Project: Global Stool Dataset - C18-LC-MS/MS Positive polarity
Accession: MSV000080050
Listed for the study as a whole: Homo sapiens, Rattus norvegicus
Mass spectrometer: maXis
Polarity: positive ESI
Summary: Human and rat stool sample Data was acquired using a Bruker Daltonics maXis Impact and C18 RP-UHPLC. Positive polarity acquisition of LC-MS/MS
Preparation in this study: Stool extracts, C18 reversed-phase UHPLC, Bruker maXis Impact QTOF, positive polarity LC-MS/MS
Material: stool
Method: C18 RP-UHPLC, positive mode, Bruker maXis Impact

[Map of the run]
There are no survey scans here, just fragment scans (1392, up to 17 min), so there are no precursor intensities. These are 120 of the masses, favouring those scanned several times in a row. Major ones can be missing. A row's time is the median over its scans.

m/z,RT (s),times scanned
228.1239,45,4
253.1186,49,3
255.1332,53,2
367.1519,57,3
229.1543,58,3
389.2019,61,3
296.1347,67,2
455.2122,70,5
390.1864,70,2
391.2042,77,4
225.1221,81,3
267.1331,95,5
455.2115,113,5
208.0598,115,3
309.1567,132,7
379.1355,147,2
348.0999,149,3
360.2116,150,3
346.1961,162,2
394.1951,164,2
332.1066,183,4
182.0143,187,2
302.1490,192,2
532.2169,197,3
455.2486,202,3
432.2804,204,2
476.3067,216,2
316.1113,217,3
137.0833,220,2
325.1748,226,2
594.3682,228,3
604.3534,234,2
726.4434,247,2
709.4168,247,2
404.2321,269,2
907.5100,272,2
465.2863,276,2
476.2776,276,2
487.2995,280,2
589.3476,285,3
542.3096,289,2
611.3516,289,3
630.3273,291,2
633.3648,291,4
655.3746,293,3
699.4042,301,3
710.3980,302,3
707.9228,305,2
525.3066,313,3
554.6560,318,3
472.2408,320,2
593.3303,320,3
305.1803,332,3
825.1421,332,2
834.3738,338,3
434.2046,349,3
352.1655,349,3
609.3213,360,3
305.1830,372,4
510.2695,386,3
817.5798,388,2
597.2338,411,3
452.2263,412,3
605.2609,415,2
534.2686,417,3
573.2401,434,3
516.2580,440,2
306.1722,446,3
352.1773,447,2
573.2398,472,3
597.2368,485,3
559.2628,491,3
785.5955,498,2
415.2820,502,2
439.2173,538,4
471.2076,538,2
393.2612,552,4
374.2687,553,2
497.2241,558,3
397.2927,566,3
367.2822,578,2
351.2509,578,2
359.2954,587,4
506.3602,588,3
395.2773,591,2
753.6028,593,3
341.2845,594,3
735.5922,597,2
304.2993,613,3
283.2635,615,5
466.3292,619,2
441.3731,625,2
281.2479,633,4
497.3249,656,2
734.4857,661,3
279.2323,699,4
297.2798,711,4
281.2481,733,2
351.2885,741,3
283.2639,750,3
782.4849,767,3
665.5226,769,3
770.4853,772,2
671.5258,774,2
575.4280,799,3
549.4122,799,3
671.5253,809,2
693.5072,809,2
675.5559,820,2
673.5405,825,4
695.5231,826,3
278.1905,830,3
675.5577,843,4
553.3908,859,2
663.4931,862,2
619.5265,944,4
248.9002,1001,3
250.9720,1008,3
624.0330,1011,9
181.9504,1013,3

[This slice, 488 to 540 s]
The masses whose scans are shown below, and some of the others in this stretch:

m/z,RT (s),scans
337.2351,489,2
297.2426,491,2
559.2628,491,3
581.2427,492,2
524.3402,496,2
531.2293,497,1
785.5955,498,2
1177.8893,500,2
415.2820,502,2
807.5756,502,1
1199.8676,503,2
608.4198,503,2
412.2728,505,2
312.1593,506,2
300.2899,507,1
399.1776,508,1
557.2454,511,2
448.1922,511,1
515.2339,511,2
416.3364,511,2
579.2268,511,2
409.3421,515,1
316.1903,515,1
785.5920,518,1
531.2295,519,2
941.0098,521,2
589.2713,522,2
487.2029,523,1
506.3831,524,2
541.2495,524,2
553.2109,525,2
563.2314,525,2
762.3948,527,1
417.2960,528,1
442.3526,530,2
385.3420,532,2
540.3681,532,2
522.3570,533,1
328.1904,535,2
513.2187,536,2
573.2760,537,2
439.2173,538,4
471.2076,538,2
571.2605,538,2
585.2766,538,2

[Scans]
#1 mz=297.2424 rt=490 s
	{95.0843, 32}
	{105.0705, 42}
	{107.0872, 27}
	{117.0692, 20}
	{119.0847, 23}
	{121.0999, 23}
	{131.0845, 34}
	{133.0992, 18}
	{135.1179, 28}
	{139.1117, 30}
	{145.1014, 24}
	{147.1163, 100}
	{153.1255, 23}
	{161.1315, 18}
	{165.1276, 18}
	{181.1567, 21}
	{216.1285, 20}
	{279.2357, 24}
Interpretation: Ion C18H33O3+, likely [M+H]+ of C18H32O3; structure open.
Peaks:
105.0705 = C8H9+
117.0692 = C9H9+
119.0847 = C9H11+
131.0845 = C10H11+
139.1117 = C9H15O+
145.1014 = C11H13+
147.1163 = C11H15+
161.1315 = C12H17+
165.1276 = C11H17O+

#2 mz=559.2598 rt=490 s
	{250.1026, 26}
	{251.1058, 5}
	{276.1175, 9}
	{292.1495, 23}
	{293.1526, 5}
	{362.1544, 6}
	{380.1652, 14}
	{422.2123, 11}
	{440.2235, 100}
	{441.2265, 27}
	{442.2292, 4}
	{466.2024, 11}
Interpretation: Ion C33H36FN2O5+, likely [M+H]+ of C33H35FN2O5; structure open.
Peaks:
250.1026 = C17H13FN+
276.1175 = C19H15FN+
292.1495 = C20H19FN+

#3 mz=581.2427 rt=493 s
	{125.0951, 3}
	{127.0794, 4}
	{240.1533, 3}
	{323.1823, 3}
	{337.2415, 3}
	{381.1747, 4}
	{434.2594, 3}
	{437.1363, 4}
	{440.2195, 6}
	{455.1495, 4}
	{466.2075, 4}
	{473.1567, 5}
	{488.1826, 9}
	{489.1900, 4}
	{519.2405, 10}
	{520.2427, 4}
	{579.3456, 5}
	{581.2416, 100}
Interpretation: Appears at about the same time as scan 2, and together they fit one molecule, C33H35FN2O5, as [M+H]+ there and [M+Na]+ here. The ion is then C33H35FN2NaO5+.
Peaks:
125.0951 = C8H13O+
466.2075 = C30H27FN2O2+•
519.2405 = C32H33FN2NaO2+ (loss of CH2O3)
581.2416 = precursor

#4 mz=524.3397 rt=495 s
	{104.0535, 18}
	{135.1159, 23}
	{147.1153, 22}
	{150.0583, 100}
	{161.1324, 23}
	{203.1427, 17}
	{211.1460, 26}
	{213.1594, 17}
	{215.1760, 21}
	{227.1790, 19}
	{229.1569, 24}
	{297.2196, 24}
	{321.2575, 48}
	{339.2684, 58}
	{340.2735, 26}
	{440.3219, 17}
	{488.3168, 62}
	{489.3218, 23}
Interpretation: Tentative: Met-DCA (C29H49NO5S, [M+H]+), CSCCC(NC(=O)CCC(C)C1CCC2C3CCC4CC(O)CCC4(C)C3CC(O)C12C)C(=O)O, or a close isomer.
Peaks:
104.0535 = C4H10NS+
135.1159 = C10H15+
150.0583 = C5H12NO2S+
161.1324 = C12H17+
203.1427 = C14H19O+
227.1790 = C17H23+
229.1569 = C16H21O+
297.2196 = C21H29O+
339.2684 = C24H35O+
488.3168 = C29H46NO3S+ (loss of 2 H2O)

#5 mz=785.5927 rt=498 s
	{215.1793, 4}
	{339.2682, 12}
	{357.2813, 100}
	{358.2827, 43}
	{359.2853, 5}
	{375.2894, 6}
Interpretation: Composition C48H81O8+; not identified further.

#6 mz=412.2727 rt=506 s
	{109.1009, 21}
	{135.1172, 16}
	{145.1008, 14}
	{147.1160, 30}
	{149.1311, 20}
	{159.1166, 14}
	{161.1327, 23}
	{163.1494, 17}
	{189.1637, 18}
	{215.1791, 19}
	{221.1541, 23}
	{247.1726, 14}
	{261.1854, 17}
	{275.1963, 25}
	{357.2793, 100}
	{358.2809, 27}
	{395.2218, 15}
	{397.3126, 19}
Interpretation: By mass alone: 161.1327 C12H17+, 159.1166 C12H15+, 147.1160 C11H15+, 145.1008 C11H13+, 135.1172 C10H15+, 109.1009 C8H13+.

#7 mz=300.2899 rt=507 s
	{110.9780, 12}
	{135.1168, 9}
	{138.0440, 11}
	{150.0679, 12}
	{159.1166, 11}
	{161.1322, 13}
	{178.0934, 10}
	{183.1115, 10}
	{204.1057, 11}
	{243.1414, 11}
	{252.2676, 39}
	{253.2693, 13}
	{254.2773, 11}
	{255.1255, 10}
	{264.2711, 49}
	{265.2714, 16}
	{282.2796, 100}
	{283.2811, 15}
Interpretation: Composition C18H38NO2+; not identified further.

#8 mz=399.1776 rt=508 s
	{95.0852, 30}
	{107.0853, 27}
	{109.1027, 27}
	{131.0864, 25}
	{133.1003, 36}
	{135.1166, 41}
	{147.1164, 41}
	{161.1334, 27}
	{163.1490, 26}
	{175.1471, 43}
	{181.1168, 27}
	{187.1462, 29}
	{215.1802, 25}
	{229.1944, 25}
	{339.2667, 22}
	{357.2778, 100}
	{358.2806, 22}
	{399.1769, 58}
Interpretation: Best ion formula, uncertain: C21H28NaO6+.

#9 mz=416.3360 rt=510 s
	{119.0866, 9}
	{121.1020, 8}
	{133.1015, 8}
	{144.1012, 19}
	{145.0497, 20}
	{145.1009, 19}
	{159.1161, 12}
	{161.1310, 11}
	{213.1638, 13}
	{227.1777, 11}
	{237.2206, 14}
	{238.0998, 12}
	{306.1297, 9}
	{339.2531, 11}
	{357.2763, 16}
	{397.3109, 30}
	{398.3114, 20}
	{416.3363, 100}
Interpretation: By mass alone: 159.1161 C12H15+, 145.1009 C11H13+, 133.1015 C10H13+, 121.1020 C9H13+.

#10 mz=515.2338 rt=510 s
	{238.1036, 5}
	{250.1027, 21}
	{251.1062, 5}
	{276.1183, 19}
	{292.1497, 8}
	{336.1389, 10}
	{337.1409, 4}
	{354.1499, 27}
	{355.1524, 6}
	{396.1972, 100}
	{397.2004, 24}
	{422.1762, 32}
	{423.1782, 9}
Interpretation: Likely CC(C)c1c(C(=O)Nc2ccccc2)c(-c2ccccc2)c(-c2ccc(F)cc2)n1CCC(O)CC(=O)O (C31H31FN2O4, [M+H]+). Likely class: Pyrroles.
Peaks:
238.1036 = C16H13FN+
250.1027 = C17H13FN+
276.1183 = C19H15FN+
292.1497 = C20H19FN+
Chance of each structure for C31H31FN2O4 [M+H]+:
CC(C)c1c(C(=O)Nc2ccccc2)c(-c2ccccc2)c(-c2ccc(F)cc2)n1CCC(O)CC(=O)O, p=0.71
something else, p=0.29

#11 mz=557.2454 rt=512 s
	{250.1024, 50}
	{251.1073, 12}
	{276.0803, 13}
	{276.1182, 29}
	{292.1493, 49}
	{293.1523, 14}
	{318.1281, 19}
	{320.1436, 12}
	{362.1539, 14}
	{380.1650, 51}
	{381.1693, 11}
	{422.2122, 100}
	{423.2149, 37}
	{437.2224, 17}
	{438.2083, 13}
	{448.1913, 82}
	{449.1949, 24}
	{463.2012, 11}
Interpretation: Tentatively O-Hydroxyatorvastatin lactone, CC(C)c1c(C(=O)Nc2ccccc2O)c(-c2ccccc2)c(-c2ccc(F)cc2)n1CCC1CC(O)CC(=O)O1 or a related isomer (C33H33FN2O5, [M+H]+). Likely class: Pyrroles.
Peaks:
250.1024 = C17H13FN+
276.1182 = C19H15FN+
292.1493 = C20H19FN+
Chance of each structure for C33H33FN2O5 [M+H]+:
O-Hydroxyatorvastatin lactone, CC(C)c1c(C(=O)Nc2ccccc2O)c(-c2ccccc2)c(-c2ccc(F)cc2)n1CCC1CC(O)CC(=O)O1, p=0.19
P-Hydroxyatorvastatin lactone, CC(C)c1c(C(=O)Nc2ccc(O)cc2)c(-c2ccccc2)c(-c2ccc(F)cc2)n1CCC1CC(O)CC(=O)O1, p=0.09
something else, p=0.72

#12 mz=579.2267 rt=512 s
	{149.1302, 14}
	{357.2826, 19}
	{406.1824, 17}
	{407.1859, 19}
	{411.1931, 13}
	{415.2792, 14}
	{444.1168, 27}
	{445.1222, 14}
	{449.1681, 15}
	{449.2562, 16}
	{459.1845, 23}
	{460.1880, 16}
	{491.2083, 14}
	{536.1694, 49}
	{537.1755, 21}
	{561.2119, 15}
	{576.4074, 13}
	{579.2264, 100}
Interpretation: Appears at about the same time as scan 11, and together they fit one molecule, C33H33FN2O5, as [M+H]+ there and [M+Na]+ here. So this ion is probably C33H33FN2NaO5+.
Peaks:
406.1824 = C25H25FNO3+
407.1859 = C25H27O5+
449.2562 = C31H33N2O+
536.1694 = C30H26FN2NaO5+•
561.2119 = C33H31FN2NaO4+ (loss of H2O)
579.2264 = precursor

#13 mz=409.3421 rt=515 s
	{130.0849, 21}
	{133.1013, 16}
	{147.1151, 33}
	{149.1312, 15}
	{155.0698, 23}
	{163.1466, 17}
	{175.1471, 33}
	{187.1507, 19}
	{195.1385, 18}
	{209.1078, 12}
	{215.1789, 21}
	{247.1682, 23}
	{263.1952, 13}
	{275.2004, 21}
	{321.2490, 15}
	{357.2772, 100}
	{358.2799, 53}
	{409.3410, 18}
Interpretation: Best ion formula, uncertain: C24H45N2O3+. A better scan would help confirm this. Some main peaks are unassigned, so the spectrum may be mixed.

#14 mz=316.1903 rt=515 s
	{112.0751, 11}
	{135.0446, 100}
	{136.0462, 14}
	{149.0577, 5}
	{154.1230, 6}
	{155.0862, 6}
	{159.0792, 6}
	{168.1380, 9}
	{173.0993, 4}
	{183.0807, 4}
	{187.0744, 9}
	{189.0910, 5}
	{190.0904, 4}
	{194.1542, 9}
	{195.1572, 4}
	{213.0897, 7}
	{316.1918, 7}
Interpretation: Likely piperettine, O=C(CCCCC=Cc1ccc2c(c1)OCO2)N1CCCCC1 (C19H25NO3, [M+H]+). Likely class: Benzodioxoles.
Peaks:
112.0751 = C6H10NO+ from *C(=O)N1CCCCC1
135.0446 = C8H7O2+
154.1230 = C9H16NO+ from *CCCC(=O)N1CCCCC1
155.0862 = C12H11+
159.0792 = C11H11O+
168.1380 = C10H18NO+ from *CCCCC(=O)N1CCCCC1
183.0807 = C13H11O+
187.0744 = C12H11O2+
189.0910 = C12H13O2+ from *CCCC=Cc1ccc2c(c1)OCO2
194.1542 = C12H20NO+ from *C=CCCCCC(=O)N1CCCCC1
213.0897 = C14H13O2+
316.1918 = precursor
Chance of each structure for C19H25NO3 [M+H]+:
piperettine, O=C(CCCCC=Cc1ccc2c(c1)OCO2)N1CCCCC1, p=0.75
something else, p=0.25

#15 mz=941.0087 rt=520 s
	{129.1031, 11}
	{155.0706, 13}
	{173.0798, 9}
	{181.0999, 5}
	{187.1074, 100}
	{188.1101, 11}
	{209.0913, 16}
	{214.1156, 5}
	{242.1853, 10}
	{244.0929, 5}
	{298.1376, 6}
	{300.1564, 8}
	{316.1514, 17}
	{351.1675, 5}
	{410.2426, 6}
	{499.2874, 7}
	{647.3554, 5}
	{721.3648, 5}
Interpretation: By mass alone: 155.0706 C8H11O3+, 129.1031 C6H13N2O+.

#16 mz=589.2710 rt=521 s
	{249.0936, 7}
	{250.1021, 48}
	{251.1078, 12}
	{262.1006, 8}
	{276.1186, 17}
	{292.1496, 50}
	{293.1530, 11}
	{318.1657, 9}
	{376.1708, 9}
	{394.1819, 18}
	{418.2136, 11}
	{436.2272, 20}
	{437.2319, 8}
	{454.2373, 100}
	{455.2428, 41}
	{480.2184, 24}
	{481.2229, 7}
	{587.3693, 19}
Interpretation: Ion C34H38FN2O6+, likely [M+H]+ of C34H37FN2O6; structure open.
Peaks:
250.1021 = C17H13FN+
262.1006 = C18H13FN+
276.1186 = C19H15FN+
292.1496 = C20H19FN+
318.1657 = C22H21FN+
Chance of each structure for C34H37FN2O6 [M+H]+:
COC(=O)CC(O)CC(O)CCn1c(-c2ccc(F)cc2)c(-c2ccccc2)c(C(=O)Nc2ccc(O)cc2)c1C(C)C (in silico), p=0.06
COC(=O)CC(O)CC(O)CCn1c(-c2ccc(F)cc2)c(-c2ccccc2)c(C(=O)Nc2ccccc2O)c1C(C)C (in silico), p=0.06
something else, p=0.88

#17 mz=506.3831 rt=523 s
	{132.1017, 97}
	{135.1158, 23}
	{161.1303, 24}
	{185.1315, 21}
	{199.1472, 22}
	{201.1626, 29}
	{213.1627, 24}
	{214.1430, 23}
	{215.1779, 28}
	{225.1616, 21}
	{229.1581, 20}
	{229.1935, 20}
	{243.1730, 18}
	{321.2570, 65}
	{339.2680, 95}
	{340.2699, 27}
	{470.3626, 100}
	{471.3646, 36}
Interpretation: [M+H]+ of C30H51NO5; probably leucinodeoxycholic acid, CC(C)CC(NC(=O)CCC(C)C1CCC2C3CCC4CC(O)CCC4(C)C3CC(O)C12C)C(=O)O or a near isomer. Likely class: Steroids and steroid derivatives.
Peaks:
132.1017 = C6H14NO2+
135.1158 = C10H15+
185.1315 = C14H17+
199.1472 = C15H19+
201.1626 = C15H21+
213.1627 = C16H21+
214.1430 = C11H20NO3+
215.1779 = C16H23+
229.1581 = C16H21O+
229.1935 = C17H25+
243.1730 = C17H23O+
470.3626 = C30H48NO3+ (loss of 2 H2O)

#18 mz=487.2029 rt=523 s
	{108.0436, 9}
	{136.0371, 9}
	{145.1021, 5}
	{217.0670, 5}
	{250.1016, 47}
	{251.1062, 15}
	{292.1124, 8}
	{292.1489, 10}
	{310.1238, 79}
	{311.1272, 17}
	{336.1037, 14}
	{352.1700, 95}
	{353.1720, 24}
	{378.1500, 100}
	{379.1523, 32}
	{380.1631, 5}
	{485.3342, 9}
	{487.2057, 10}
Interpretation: Ion C29H28FN2O4+, likely [M+H]+ of C29H27FN2O4; structure open.
Peaks:
108.0436 = C6H6NO+
145.1021 = C8H14FO+
217.0670 = C13H10FO2+
250.1016 = C17H13FN+
292.1489 = C20H19FN+
487.2057 = precursor
Chance of each structure for C29H27FN2O4 [M+H]+:
CC(C)c1c(C(=O)Nc2ccc(O)cc2)c(-c2ccccc2)c(-c2ccc(F)cc2)n1CCC(=O)O (in silico), p=0.22
something else, p=0.78

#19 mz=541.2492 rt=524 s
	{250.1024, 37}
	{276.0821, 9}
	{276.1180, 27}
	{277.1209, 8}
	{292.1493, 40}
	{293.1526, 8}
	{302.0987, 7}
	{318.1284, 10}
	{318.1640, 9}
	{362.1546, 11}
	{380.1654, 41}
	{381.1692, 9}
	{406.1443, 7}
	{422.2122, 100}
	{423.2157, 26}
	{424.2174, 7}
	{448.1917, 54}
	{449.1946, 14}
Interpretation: Composition C33H34FN2O4+; not identified further.
Peaks:
250.1024 = C17H13FN+
276.1180 = C19H15FN+
292.1493 = C20H19FN+
302.0987 = C20H13FNO+
318.1640 = C22H21FN+

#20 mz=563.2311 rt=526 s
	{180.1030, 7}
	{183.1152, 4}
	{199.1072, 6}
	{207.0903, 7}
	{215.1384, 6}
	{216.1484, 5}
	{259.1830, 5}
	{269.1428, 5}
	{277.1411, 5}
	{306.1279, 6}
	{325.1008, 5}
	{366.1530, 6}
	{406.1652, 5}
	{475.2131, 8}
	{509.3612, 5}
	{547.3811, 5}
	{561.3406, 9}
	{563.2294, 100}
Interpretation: Composition C33H33FN2NaO4+; not identified further. Likely class: Pyrroles. Another ion of the same compound would help confirm this.
Peaks:
180.1030 = C7H15FNO3+
199.1072 = C9H15N2O3+
215.1384 = C10H19N2O3+
277.1411 = C14H22NaO4+
563.2294 = precursor

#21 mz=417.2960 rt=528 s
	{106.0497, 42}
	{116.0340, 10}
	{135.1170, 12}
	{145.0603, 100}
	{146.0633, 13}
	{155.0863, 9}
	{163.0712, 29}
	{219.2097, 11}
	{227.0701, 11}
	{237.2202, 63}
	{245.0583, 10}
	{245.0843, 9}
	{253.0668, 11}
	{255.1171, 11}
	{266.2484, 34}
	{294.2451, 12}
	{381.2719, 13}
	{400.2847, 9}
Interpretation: Ion C21H41N2O6+, likely [M+H]+ of C21H40N2O6; structure open. Likely class: Carboxylic acids and derivatives.
Peaks:
106.0497 = C3H8NO3+
116.0340 = C4H6NO3+
135.1170 = C10H15+
145.0603 = C5H9N2O3+
155.0863 = C12H11+
163.0712 = C5H11N2O4+
219.2097 = C16H27+
237.2202 = C16H29O+
266.2484 = C17H32NO+
381.2719 = C21H37N2O4+ (loss of 2 H2O)
Chance of each structure for C21H40N2O6 [M+H]+:
CCCCCCCCCCCCCC(O)CC(=O)NCC(=O)NC(CO)C(=O)O (in silico), p=0.18
CC(C)CCCCCCCCCCC(O)CC(=O)NCC(=O)NC(CO)C(=O)O (in silico), p=0.04
something else, p=0.78

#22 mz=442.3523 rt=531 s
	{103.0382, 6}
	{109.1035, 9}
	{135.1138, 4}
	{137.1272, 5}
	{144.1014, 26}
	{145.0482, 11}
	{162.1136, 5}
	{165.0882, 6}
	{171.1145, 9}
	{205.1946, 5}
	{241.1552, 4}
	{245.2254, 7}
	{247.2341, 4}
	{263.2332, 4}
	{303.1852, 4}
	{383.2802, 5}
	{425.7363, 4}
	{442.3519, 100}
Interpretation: Tentatively the lipid CAR 18:1;O (C25H47NO5, [M+H]+).

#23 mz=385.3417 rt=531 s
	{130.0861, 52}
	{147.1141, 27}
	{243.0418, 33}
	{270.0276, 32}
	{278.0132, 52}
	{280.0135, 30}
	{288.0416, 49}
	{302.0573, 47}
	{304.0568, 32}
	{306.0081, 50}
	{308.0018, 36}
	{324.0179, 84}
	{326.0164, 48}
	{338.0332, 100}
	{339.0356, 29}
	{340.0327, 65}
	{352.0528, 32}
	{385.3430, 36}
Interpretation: Best ion formula, uncertain: C22H45N2O3+. A better scan would help confirm this. Some main peaks are unassigned, so the spectrum may be mixed.

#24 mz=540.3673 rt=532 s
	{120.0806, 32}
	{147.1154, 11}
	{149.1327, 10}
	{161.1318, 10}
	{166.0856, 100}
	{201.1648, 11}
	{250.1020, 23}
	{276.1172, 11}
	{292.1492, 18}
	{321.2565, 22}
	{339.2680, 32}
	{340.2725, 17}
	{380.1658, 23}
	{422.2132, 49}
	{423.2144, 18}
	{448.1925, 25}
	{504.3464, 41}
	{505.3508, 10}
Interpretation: [M+H]+ of C33H49NO5; probably Phenylalanine conjugated chenodeoxycholic acid, CC(CCC(=O)NC(Cc1ccccc1)C(=O)O)C1CCC2C3C(O)CC4CC(O)CCC4(C)C3CCC12C or a near isomer. Likely class: Steroids and steroid derivatives.
Peaks:
120.0806 = C8H10N+
149.1327 = C11H17+
161.1318 = C12H17+
166.0856 = C9H12NO2+
201.1648 = C15H21+
321.2565 = C24H33+
339.2680 = C24H35O+
504.3464 = C33H46NO3+ (loss of 2 H2O)

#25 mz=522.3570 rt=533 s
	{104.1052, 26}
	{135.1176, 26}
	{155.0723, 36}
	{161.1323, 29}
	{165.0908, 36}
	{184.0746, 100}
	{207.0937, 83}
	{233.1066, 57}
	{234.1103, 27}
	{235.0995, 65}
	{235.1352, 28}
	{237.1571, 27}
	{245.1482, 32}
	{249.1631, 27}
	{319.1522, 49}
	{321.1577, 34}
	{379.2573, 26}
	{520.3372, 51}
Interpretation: Best ion formula, uncertain: C26H53NO7P+. A better scan would help confirm this.
Peaks:
135.1176 = C10H15+
155.0723 = C11H9N+•
161.1323 = C12H17+
165.0908 = C10H13O2+
235.1352 = C17H17N+•
249.1631 = C19H21+

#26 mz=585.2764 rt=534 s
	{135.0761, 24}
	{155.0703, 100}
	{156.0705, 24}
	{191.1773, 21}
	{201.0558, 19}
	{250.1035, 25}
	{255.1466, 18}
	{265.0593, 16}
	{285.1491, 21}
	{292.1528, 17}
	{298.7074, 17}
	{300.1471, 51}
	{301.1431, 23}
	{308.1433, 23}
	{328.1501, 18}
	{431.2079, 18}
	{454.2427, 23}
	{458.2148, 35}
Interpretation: By mass alone: 155.0703 C8H11O3+.

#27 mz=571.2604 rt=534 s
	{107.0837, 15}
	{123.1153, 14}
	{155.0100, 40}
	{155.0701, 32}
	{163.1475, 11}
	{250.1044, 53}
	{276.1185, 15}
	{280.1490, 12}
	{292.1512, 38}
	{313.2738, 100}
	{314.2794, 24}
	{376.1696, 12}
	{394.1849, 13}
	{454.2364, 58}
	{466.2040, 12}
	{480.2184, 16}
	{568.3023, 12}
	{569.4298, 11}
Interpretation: Best ion formula, uncertain: C24H43O15+. A better scan would help confirm this.
Peaks:
155.0701 = C8H11O3+
163.1475 = C12H19+
313.2738 = C19H37O3+
466.2040 = C20H34O12+•
480.2184 = C21H36O12+•
Chance of each structure for C24H42O15 [M+H]+:
OCC1OC2COCC3C(CO)OC(COCC4C(CO)OC(COCC1C(O)C2O)C(O)C4O)C(O)C3O, p=0.14
something else, p=0.86

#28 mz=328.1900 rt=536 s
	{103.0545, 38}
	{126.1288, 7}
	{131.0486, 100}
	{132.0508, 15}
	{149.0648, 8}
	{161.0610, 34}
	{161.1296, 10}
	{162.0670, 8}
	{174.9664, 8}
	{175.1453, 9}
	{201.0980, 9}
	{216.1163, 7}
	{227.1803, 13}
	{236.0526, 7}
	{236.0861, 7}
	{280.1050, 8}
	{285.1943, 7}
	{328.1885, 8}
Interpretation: Composition C20H26NO3+; not identified further.
Peaks:
103.0545 = C8H7+
131.0486 = C9H7O+
227.1803 = C17H23+
328.1885 = precursor

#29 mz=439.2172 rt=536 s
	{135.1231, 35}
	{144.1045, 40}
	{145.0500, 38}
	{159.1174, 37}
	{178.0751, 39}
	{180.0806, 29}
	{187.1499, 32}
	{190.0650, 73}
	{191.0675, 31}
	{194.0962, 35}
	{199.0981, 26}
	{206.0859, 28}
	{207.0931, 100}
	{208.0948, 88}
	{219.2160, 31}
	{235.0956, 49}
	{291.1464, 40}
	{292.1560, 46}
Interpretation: By mass alone: 159.1174 C12H15+.

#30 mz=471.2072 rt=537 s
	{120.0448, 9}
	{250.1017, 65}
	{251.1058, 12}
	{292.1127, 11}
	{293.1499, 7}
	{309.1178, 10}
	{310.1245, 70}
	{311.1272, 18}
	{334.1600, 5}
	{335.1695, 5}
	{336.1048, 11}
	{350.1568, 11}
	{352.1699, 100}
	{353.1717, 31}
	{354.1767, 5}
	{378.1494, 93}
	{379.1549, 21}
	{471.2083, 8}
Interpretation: Ion C29H28FN2O3+, likely [M+H]+ of C29H27FN2O3; structure open. Likely class: Pyrroles.
Peaks:
250.1017 = C17H13FN+
310.1245 = C19H17FNO2+
350.1568 = C22H21FNO2+
471.2083 = precursor
Chance of each structure for C29H27FN2O3 [M+H]+:
CC(C)c1c(C(=O)Nc2ccccc2)c(-c2ccccc2)c(-c2ccc(F)cc2)n1CCC(=O)O (in silico), p=0.18
something else, p=0.82

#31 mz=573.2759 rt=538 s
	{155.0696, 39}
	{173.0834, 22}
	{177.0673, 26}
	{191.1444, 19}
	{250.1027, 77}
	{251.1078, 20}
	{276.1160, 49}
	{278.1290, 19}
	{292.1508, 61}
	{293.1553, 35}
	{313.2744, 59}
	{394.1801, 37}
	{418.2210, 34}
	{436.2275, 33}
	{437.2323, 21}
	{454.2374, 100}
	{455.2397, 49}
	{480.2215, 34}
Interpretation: Ion C34H38FN2O5+, likely [M+H]+ of C34H37FN2O5; structure open. Likely class: Pyrroles.
Peaks:
155.0696 = C8H11O3+
177.0673 = C6H10FN2O3+
191.1444 = C10H20FO2+
250.1027 = C17H13FN+
276.1160 = C16H17FO3+•
278.1290 = C19H18O2+•
292.1508 = C20H19FN+
293.1553 = C17H22FO3+
437.2323 = C27H33O5+
Chance of each structure for C34H37FN2O5 [M+H]+:
COC(=O)CC(O)CC(O)CCn1c(-c2ccc(F)cc2)c(-c2ccccc2)c(C(=O)Nc2ccccc2)c1C(C)C, p=0.45
COC(CC(=O)O)CC(O)CCn1c(-c2ccc(F)cc2)c(-c2ccccc2)c(C(=O)Nc2ccccc2)c1C(C)C, p=0.16
CC(C)c1c(C(=O)Nc2ccccc2)c(-c2ccccc2)c(-c2ccc(F)cc2)n1CCC(O)CC(O)CCC(=O)O, p=0.05
something else, p=0.34

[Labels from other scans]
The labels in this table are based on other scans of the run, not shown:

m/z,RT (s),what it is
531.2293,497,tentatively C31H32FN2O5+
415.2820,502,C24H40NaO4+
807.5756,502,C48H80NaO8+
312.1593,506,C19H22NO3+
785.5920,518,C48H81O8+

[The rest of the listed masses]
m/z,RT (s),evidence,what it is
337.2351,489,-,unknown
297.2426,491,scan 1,probably C18H32O3 [M+H]+
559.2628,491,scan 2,probably C33H35FN2O5 [M+H]+
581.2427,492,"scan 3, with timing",probably [M+Na]+ of the molecule that gives 559.2628 (C33H35FN2O5)
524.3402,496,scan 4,"tentatively Met-DCA or an isomer, C29H49NO5S [M+H]+"
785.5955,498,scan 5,probably C48H81O8+
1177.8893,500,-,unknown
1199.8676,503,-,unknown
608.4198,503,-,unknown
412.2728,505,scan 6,unknown
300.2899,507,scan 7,probably C18H38NO2+
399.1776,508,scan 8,tentatively C21H28NaO6+
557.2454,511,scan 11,"tentatively O-Hydroxyatorvastatin lactone or an isomer, C33H33FN2O5 [M+H]+"
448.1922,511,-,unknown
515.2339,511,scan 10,"likely CC(C)c1c(C(=O)Nc2ccccc2)c(-c2ccccc2)c(-c2ccc(F)cc2)n1CCC(O)CC(=O)O, C31H31FN2O4 [M+H]+"
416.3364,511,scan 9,unknown
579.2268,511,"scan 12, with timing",probably [M+Na]+ of the molecule that gives 557.2454 (tentatively O-Hydroxyatorvastatin lactone or an isomer)
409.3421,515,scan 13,tentatively C24H45N2O3+ (the spectrum may be mixed)
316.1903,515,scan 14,"likely piperettine, C19H25NO3 [M+H]+"
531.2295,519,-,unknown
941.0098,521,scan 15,unknown
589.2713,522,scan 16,probably C34H37FN2O6 [M+H]+
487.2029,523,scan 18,probably C29H27FN2O4 [M+H]+
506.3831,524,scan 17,"likely leucinodeoxycholic acid or an isomer, C30H51NO5 [M+H]+"
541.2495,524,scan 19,C33H34FN2O4+
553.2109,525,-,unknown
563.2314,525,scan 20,probably C33H33FN2NaO4+
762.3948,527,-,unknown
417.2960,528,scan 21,probably C21H40N2O6 [M+H]+
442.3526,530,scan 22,"tentatively CAR 18:1;O, C25H47NO5 [M+H]+"
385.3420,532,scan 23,tentatively C22H45N2O3+ (the spectrum may be mixed)
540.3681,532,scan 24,"likely Phenylalanine conjugated chenodeoxycholic acid or an isomer, C33H49NO5 [M+H]+"
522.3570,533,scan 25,tentatively C26H53NO7P+
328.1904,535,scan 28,C20H26NO3+
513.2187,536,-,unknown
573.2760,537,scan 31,probably C34H37FN2O5 [M+H]+
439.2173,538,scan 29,unknown
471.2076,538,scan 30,probably C29H27FN2O3 [M+H]+
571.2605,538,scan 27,tentatively C24H43O15+
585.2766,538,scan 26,unknown

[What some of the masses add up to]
- At 491 s, 2 masses probably come from one molecule, C33H35FN2O5: 559.2628 [M+H]+ and 581.2427 [M+Na]+.
- At 511 s, 2 masses probably come from one molecule, tentatively O-Hydroxyatorvastatin lactone or an isomer (C33H33FN2O5): 557.2454 [M+H]+ and 579.2268 [M+Na]+.